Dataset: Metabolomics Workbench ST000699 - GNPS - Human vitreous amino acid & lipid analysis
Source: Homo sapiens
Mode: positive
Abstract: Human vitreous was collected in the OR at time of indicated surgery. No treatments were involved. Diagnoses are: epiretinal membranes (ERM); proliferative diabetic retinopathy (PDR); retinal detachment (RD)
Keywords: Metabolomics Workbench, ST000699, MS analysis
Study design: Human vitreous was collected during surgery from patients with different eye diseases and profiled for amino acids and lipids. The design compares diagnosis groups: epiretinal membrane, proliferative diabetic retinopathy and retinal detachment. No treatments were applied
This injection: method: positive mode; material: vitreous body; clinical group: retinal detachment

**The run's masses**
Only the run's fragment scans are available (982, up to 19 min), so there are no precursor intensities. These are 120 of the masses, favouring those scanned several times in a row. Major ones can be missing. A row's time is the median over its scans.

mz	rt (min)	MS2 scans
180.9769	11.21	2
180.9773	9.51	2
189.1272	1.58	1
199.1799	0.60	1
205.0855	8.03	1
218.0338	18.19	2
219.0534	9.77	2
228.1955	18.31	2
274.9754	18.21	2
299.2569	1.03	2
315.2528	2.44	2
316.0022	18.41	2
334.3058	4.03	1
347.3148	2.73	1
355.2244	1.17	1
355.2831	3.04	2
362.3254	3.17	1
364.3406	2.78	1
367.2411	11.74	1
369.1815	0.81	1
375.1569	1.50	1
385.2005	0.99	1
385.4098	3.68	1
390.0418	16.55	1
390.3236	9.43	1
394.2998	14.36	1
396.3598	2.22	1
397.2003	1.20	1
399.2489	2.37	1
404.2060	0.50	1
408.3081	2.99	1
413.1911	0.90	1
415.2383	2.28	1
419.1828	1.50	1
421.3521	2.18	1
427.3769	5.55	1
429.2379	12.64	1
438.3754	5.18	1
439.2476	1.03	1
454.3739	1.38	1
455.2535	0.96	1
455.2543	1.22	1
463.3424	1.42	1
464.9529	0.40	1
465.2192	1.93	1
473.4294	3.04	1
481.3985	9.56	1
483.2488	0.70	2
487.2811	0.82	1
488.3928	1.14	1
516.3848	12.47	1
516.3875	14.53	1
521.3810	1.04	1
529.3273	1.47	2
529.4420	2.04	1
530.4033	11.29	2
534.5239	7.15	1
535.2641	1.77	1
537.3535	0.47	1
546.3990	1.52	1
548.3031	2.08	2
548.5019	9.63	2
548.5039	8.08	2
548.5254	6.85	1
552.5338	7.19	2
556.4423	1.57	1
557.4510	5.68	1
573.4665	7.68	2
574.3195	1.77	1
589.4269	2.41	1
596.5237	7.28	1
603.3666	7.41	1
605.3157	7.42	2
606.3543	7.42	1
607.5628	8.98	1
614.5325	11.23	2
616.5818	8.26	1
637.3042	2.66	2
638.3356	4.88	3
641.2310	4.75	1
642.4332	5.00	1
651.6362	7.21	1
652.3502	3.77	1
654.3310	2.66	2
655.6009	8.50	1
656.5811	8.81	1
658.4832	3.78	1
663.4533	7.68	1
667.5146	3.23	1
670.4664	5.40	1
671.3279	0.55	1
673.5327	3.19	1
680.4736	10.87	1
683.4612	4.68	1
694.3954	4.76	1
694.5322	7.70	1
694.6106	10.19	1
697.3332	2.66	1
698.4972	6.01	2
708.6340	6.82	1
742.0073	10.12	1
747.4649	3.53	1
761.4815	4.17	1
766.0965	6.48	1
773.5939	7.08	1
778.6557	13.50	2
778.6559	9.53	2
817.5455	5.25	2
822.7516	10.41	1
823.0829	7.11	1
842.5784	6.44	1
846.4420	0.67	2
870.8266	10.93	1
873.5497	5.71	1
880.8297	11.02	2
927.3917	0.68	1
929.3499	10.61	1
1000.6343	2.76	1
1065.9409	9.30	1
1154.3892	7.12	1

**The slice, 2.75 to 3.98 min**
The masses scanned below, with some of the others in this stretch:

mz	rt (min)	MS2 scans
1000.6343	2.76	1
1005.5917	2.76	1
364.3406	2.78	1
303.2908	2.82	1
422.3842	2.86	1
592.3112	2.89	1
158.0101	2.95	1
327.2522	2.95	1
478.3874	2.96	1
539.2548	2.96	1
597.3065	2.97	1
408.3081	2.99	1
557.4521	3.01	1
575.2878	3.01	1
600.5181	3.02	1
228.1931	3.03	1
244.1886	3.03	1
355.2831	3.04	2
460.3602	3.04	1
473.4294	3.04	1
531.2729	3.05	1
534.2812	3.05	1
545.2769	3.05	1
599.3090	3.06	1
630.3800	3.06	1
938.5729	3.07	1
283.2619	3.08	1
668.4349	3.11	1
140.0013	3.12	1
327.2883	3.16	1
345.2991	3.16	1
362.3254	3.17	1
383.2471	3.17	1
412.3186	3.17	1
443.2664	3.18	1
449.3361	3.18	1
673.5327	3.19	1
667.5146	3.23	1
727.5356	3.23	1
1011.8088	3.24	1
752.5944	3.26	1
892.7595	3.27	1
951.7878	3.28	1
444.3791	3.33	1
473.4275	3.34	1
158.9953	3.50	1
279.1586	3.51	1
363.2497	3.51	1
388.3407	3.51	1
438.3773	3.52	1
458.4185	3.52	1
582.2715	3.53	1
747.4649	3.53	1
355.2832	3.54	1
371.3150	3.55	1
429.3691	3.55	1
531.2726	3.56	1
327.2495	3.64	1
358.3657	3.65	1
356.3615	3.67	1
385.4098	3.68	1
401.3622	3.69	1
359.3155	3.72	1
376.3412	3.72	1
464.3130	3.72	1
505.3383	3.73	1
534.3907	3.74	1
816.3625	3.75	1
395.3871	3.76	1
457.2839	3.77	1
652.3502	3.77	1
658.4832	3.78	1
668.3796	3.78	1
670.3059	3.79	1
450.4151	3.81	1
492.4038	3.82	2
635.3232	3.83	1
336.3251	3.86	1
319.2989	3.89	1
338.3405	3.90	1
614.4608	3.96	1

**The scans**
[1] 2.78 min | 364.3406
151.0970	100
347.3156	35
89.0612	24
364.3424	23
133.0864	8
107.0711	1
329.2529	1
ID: [M+NH4]+ of C20H42O4; a weak lead is 2-[2-(2-tetradecoxyethoxy)ethoxy]ethanol, CCCCCCCCCCCCCCOCCOCCOCCO or something close to it. Confidence 0.59.
Annotated peaks:
- 364.3424: C20H46NO4+ (precursor)
- 347.3156: C20H43O4+ (NH3 lost)
- 151.0970: C6H15O4+

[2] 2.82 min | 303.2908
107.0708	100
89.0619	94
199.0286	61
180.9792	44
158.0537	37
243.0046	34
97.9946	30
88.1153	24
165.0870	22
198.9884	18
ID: Low-mass fragments fit 107.0708 C4H11O3+.

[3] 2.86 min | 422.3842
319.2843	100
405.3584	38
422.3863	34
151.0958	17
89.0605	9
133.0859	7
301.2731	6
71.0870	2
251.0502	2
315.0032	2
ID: C23H52NO5+; most likely C23H48O5 as [M+NH4]+. No structure assigned. Confidence 0.97.
Annotated peaks:
- 422.3863: C23H52NO5+ (precursor)
- 405.3584: C23H49O5+ (NH3 lost)
- 319.2843: C18H39O4+ (C5H13NO lost)
- 151.0958: C6H15O4+

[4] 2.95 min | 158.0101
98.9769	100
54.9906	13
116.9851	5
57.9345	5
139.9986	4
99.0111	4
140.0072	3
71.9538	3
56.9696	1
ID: Reads as inorganic or metal-containing ion. Confidence 0.80.

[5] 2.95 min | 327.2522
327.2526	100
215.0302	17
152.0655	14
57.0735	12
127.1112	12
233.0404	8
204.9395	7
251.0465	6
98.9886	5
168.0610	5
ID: Best ion formula, uncertain: C19H35O4+. This scan alone may not settle the call.

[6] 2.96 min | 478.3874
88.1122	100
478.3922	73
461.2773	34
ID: The ion is C29H52NO4+. This scan alone may not settle the call. Confidence 0.95.
Annotated peaks:
- 478.3922: C29H52NO4+ (precursor)
- 88.1122: C5H14N+

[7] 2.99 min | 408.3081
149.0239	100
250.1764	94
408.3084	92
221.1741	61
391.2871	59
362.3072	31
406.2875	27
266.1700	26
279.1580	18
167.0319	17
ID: Best ion formula, uncertain: C24H42NO4+. This scan alone may not settle the call. Confidence 0.72.
Annotated peaks:
- 408.3084: C24H42NO4+ (precursor)
- 391.2871: C24H39O4+ (NH3 lost)
- 362.3072: C23H40NO2+ (CH2O2 lost)
- 279.1580: C16H23O4+ (C8H19N lost)
- 221.1741: C11H25O4+ (C13H17N lost)
- 149.0239: C8H5O3+

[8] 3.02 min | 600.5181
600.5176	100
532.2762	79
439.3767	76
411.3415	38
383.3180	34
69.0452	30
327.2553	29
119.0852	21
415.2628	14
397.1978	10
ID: The ion is C35H70NO6+.

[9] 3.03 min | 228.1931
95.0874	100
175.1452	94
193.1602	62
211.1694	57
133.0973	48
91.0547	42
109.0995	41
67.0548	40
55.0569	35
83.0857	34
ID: Not annotated.

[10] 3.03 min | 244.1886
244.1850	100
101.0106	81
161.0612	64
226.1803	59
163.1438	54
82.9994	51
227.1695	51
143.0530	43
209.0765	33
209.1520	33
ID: Neutral losses: H2O + NH3 to 209.1520.

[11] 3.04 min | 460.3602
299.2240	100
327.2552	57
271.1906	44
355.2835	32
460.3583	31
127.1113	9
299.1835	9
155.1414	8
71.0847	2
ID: The ion is C25H50NO6+. Confidence 1.00.
Annotated peaks:
- 460.3583: C25H50NO6+ (precursor)
- 355.2835: C21H39O4+ (C4H11NO2 lost)
- 327.2552: C19H35O4+ (C6H15NO2 lost)
- 271.1906: C15H27O4+ (C10H23NO2 lost)
- 127.1113: C8H15O+

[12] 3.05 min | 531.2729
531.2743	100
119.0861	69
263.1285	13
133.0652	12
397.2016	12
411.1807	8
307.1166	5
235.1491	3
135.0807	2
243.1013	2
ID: Best ion formula, uncertain: C33H39O6+. Another ion of the same compound would help confirm this. Confidence 0.79.
Annotated peaks:
- 531.2743: C33H39O6+ (precursor)
- 411.1807: C24H27O6+ (C9H12 lost)
- 397.2016: C24H29O5+ (C9H10O lost)
- 307.1166: C16H19O6+
- 263.1285: C15H19O4+
- 235.1491: C18H19+
- 133.0652: C9H9O+
- 119.0861: C9H11+

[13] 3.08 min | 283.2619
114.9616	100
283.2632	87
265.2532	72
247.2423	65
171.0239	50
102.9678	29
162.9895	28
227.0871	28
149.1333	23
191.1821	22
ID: The ion is C18H35O2+. Some main peaks are unassigned, so the spectrum may be mixed.

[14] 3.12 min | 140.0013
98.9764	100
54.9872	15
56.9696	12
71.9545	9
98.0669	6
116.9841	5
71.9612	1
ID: Reads as inorganic or metal-containing ion. Confidence 0.80.

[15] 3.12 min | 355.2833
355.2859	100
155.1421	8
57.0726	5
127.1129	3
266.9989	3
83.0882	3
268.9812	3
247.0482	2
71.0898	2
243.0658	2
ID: Best ion formula, uncertain: C21H39O4+. This scan alone may not settle the call.

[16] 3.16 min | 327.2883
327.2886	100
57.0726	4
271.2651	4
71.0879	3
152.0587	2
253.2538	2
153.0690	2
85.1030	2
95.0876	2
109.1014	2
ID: The ion is C20H39O3+. Another ion of the same compound would help confirm this.

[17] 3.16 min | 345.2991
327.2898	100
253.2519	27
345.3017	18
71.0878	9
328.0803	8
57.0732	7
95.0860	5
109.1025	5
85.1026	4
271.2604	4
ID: Best ion formula, uncertain: C20H41O4+. Another ion of the same compound would help confirm this. Confidence 0.80.
Annotated peaks:
- 345.3017: C20H41O4+ (precursor)
- 327.2898: C20H39O3+ (H2O lost)
- 253.2519: C17H33O+ (C3H8O3 lost)
- 95.0860: C7H11+

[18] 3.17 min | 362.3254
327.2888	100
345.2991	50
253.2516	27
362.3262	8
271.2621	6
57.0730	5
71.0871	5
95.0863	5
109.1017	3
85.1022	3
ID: Likely the lipid MG 17:0 (C20H40O4, [M+NH4]+). Confidence 0.83.
Annotated peaks:
- 362.3262: C20H44NO4+ (precursor)
- 345.2991: C20H41O4+ (NH3 lost)
- 327.2888: C20H39O3+ (H2O + NH3 lost)
- 271.2621: C17H35O2+ (C3H9NO2 lost)
- 253.2516: C17H33O+
- 95.0863: C7H11+

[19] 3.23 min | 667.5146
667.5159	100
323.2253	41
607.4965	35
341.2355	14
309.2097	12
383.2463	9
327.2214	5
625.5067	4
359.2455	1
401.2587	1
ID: Neutral losses: C2H2O to 625.5067, C2H4O2 to 607.4965.

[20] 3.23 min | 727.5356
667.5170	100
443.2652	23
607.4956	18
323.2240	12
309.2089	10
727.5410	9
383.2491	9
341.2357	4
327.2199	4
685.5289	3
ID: Neutral losses: C2H4O2 to 667.5170. Candidate ion formulas, none certain: C40H76N2O7P+ 0.18.

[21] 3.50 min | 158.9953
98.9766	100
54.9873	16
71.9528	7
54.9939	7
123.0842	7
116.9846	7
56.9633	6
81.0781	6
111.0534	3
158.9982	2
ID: Reads as inorganic or metal-containing ion. Confidence 0.80.

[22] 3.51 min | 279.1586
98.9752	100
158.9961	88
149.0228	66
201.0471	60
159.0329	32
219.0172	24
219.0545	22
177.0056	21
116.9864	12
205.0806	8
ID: Probably not a sample metabolite as such: calcium adduct ion, CaC10H27N2O4+. Confidence 0.73.

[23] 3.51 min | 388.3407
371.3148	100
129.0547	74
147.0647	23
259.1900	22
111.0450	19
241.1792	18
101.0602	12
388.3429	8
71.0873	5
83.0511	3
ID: The ion is C22H46NO4+. Confidence 1.00.
Annotated peaks:
- 388.3429: C22H46NO4+ (precursor)
- 371.3148: C22H43O4+ (NH3 lost)
- 259.1900: C14H27O4+ (C8H19N lost)
- 147.0647: C6H11O4+
- 129.0547: C6H9O3+
- 111.0450: C6H7O2+
- 101.0602: C5H9O2+

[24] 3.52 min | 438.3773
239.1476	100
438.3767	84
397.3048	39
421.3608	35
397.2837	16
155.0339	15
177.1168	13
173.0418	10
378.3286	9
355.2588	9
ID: Best ion formula, uncertain: C23H52NO6+. This spectrum alone may not be enough to confirm it.

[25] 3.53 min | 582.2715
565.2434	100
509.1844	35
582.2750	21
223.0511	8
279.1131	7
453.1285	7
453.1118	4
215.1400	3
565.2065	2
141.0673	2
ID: Best ion formula, uncertain: C29H46NO7P2+.

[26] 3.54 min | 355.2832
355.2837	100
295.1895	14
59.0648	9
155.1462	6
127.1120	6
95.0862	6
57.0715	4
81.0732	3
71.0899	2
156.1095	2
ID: Best ion formula, uncertain: C21H39O4+. This scan alone may not settle the call.

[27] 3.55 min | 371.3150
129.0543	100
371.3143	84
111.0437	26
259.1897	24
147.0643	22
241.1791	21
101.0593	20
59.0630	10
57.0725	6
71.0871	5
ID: The ion is C22H43O4+. Confidence 1.00.
Annotated peaks:
- 371.3143: C22H43O4+ (precursor)
- 259.1897: C14H27O4+ (C8H16 lost)
- 241.1791: C14H25O3+ (C8H18O lost)
- 129.0543: C6H9O3+
- 111.0437: C6H7O2+
- 101.0593: C5H9O2+

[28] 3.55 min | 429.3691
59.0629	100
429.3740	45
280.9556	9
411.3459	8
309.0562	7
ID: Best ion formula, uncertain: C24H49N2O4+. Another ion of the same compound would help confirm this.

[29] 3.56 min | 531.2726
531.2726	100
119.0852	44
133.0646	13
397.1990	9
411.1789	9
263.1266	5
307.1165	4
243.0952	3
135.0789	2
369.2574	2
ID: Best ion formula, uncertain: C33H39O6+. Another ion of the same compound would help confirm this. Confidence 0.78.
Annotated peaks:
- 531.2726: C33H39O6+ (precursor)
- 411.1789: C24H27O6+ (C9H12 lost)
- 397.1990: C24H29O5+ (C9H10O lost)
- 369.2574: C28H33+ (C5H6O6 lost)
- 307.1165: C16H19O6+
- 263.1266: C15H19O4+
- 133.0646: C9H9O+
- 119.0852: C9H11+

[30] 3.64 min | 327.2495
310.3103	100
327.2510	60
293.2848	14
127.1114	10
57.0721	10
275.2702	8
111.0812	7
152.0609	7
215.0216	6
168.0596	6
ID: Low-mass fragments fit 111.0812 C7H11O+.

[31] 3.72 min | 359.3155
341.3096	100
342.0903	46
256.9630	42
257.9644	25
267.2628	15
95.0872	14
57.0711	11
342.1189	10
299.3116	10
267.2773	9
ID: The ion is C21H43O4+. This scan alone may not settle the call.

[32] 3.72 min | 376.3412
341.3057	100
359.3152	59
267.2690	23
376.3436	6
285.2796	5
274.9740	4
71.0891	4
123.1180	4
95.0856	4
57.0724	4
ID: C21H46NO4+; most likely C21H42O4 as [M+NH4]+. No structure assigned. Confidence 0.99.
Annotated peaks:
- 376.3436: C21H46NO4+ (precursor)
- 359.3152: C21H43O4+ (NH3 lost)
- 341.3057: C21H41O3+ (H2O + NH3 lost)
- 285.2796: C18H37O2+ (C3H9NO2 lost)
- 267.2690: C18H35O+

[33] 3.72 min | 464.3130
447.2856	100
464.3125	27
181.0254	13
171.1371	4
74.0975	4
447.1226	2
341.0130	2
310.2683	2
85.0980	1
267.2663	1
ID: Candidate ion formulas, none certain: C23H47NO6P+ 0.75; C25H42N3O5+ 0.15; C28H43NNaO3+ 0.10. Assuming C23H47NO6P+: assigned ions: 447.2856 C23H44O6P+, 181.0254 C5H10O5P+, 171.1371 C10H19O2+.

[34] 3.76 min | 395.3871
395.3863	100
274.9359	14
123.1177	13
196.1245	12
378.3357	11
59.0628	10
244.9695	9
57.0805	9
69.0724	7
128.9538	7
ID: Best ion formula, uncertain: C26H51O2+. This scan alone may not settle the call.

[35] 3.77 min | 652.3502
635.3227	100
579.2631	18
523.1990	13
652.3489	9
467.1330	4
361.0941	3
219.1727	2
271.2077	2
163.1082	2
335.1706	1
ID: Best ion formula, uncertain: C34H56NO7P2+. Confidence 0.57.
Annotated peaks:
- 652.3489: C34H56NO7P2+ (precursor)
- 635.3227: C34H53O7P2+ (NH3 lost)
- 579.2631: C30H45O7P2+ (C4H11N lost)
- 523.1990: C26H37O7P2+ (C8H19N lost)

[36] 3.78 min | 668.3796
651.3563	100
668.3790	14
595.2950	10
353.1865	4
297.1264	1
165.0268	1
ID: Neutral losses: NH3 to 651.3563. Candidate ion formulas, none certain: C35H58NO9S+ 0.24; C39H58NO4S2+ 0.08.

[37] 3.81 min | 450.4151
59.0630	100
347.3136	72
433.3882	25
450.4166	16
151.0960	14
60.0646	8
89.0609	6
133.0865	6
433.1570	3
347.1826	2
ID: Neutral losses: NH3 to 433.3882. Low-mass fragments fit 133.0865 C6H13O3+.

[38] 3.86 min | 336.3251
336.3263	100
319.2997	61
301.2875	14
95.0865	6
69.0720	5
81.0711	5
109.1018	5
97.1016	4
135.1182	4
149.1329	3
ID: The ion is C22H42NO+. Confidence 0.99.
Annotated peaks:
- 336.3263: C22H42NO+ (precursor)
- 319.2997: C22H39O+ (NH3 lost)
- 301.2875: C22H37+ (H2O + NH3 lost)
- 149.1329: C11H17+ (C11H25NO lost)
- 109.1018: C8H13+
- 97.1016: C7H13+
- 95.0865: C7H11+

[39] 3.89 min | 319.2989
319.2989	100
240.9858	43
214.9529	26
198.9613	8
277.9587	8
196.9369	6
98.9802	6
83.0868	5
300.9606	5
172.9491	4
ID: Best ion formula, uncertain: C22H39O+. This scan alone may not settle the call.

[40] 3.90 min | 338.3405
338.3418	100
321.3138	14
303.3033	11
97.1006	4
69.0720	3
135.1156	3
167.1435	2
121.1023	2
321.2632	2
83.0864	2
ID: C22H44NO+; most likely C22H43NO as [M+H]+. No structure assigned. Confidence 0.96.
Annotated peaks:
- 338.3418: C22H44NO+ (precursor)
- 321.3138: C22H41O+ (NH3 lost)
- 303.3033: C22H39+ (H2O + NH3 lost)
- 167.1435: C11H19O+ (C11H25N lost)
- 121.1023: C9H13+
- 97.1006: C7H13+
- 83.0864: C6H11+

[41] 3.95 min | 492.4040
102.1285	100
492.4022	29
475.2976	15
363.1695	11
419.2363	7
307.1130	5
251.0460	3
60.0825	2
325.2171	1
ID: Low-mass fragments fit 102.1285 C6H16N+. Candidate ion formulas, none certain: C30H54NO4+ 0.33.

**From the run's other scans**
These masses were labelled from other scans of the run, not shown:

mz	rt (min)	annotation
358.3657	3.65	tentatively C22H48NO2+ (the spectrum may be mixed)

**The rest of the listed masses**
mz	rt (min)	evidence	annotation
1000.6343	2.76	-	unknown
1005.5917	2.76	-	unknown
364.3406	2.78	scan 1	tentatively 2-[2-(2-tetradecoxyethoxy)ethoxy]ethanol or an isomer, C20H42O4 [M+NH4]+, usually a lab contaminant
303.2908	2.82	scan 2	unknown
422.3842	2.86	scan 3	probably C23H48O5 [M+NH4]+
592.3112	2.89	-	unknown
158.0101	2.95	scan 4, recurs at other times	probably an inorganic or metal-containing ion (perhaps background, or a peak's tail)
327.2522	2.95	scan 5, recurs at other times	tentatively C19H35O4+ (perhaps background, or a peak's tail)
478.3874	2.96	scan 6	probably C29H52NO4+
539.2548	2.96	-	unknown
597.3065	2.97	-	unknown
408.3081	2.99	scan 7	tentatively C24H42NO4+
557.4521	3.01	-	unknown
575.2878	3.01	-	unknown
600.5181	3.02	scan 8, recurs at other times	probably C35H70NO6+ (perhaps background, or a peak's tail)
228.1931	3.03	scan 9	unknown
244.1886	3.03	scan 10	unknown
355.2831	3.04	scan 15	tentatively C21H39O4+
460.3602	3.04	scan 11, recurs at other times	C25H50NO6+ (perhaps background, or a peak's tail)
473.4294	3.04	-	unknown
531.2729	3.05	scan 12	tentatively C33H39O6+
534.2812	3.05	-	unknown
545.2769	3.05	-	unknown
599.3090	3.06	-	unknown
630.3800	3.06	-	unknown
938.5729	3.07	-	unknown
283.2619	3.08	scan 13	probably C18H35O2+ (the spectrum may be mixed)
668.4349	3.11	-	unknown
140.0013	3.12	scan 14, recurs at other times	probably an inorganic or metal-containing ion (perhaps background, or a peak's tail)
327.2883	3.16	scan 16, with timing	probably [M+H-H2O]+ of the molecule that gives 362.3254 (likely MG 17:0)
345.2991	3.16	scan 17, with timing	probably [M+H]+ of the molecule that gives 362.3254 (likely MG 17:0)
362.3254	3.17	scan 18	likely MG 17:0, C20H40O4 [M+NH4]+
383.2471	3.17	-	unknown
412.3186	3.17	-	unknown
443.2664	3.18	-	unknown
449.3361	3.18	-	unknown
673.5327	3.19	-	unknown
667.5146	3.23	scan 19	unknown
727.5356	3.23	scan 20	unknown
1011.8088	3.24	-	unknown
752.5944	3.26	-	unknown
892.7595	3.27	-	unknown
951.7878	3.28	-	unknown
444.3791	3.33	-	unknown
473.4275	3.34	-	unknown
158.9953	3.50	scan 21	probably an inorganic or metal-containing ion
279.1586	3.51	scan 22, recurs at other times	probably a calcium adduct ion (perhaps background, or a peak's tail)
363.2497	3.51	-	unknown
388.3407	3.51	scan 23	C22H46NO4+
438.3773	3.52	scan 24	tentatively C23H52NO6+
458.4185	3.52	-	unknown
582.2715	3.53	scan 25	tentatively C29H46NO7P2+
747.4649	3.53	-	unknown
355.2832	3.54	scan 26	tentatively C21H39O4+
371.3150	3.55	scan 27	C22H43O4+
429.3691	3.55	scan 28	tentatively C24H49N2O4+
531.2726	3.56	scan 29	tentatively C33H39O6+
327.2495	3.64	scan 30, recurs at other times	unknown (perhaps background, or a peak's tail)
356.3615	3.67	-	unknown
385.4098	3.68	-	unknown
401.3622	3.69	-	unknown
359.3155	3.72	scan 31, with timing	probably [M+H]+ of the molecule that gives 376.3412 (C21H42O4)
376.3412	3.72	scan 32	probably C21H42O4 [M+NH4]+
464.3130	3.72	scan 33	unknown
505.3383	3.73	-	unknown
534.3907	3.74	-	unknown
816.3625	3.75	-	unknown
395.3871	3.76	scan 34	tentatively C26H51O2+
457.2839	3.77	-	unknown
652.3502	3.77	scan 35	tentatively C34H56NO7P2+
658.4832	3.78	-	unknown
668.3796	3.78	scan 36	unknown
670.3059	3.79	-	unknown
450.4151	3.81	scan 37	unknown
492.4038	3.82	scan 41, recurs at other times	unknown (perhaps background, or a peak's tail)
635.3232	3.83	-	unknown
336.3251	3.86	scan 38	C22H42NO+
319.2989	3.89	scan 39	tentatively C22H39O+
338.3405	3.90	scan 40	probably C22H43NO [M+H]+
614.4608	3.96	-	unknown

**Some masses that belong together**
- At 3.17 min, 3 masses probably come from one molecule, likely MG 17:0 (C20H40O4): 362.3254 [M+NH4]+, 345.2991 [M+H]+ and 327.2883 [M+H-H2O]+.
- At 3.72 min, 2 masses probably come from one molecule, C21H42O4: 376.3412 [M+NH4]+ and 359.3155 [M+H]+.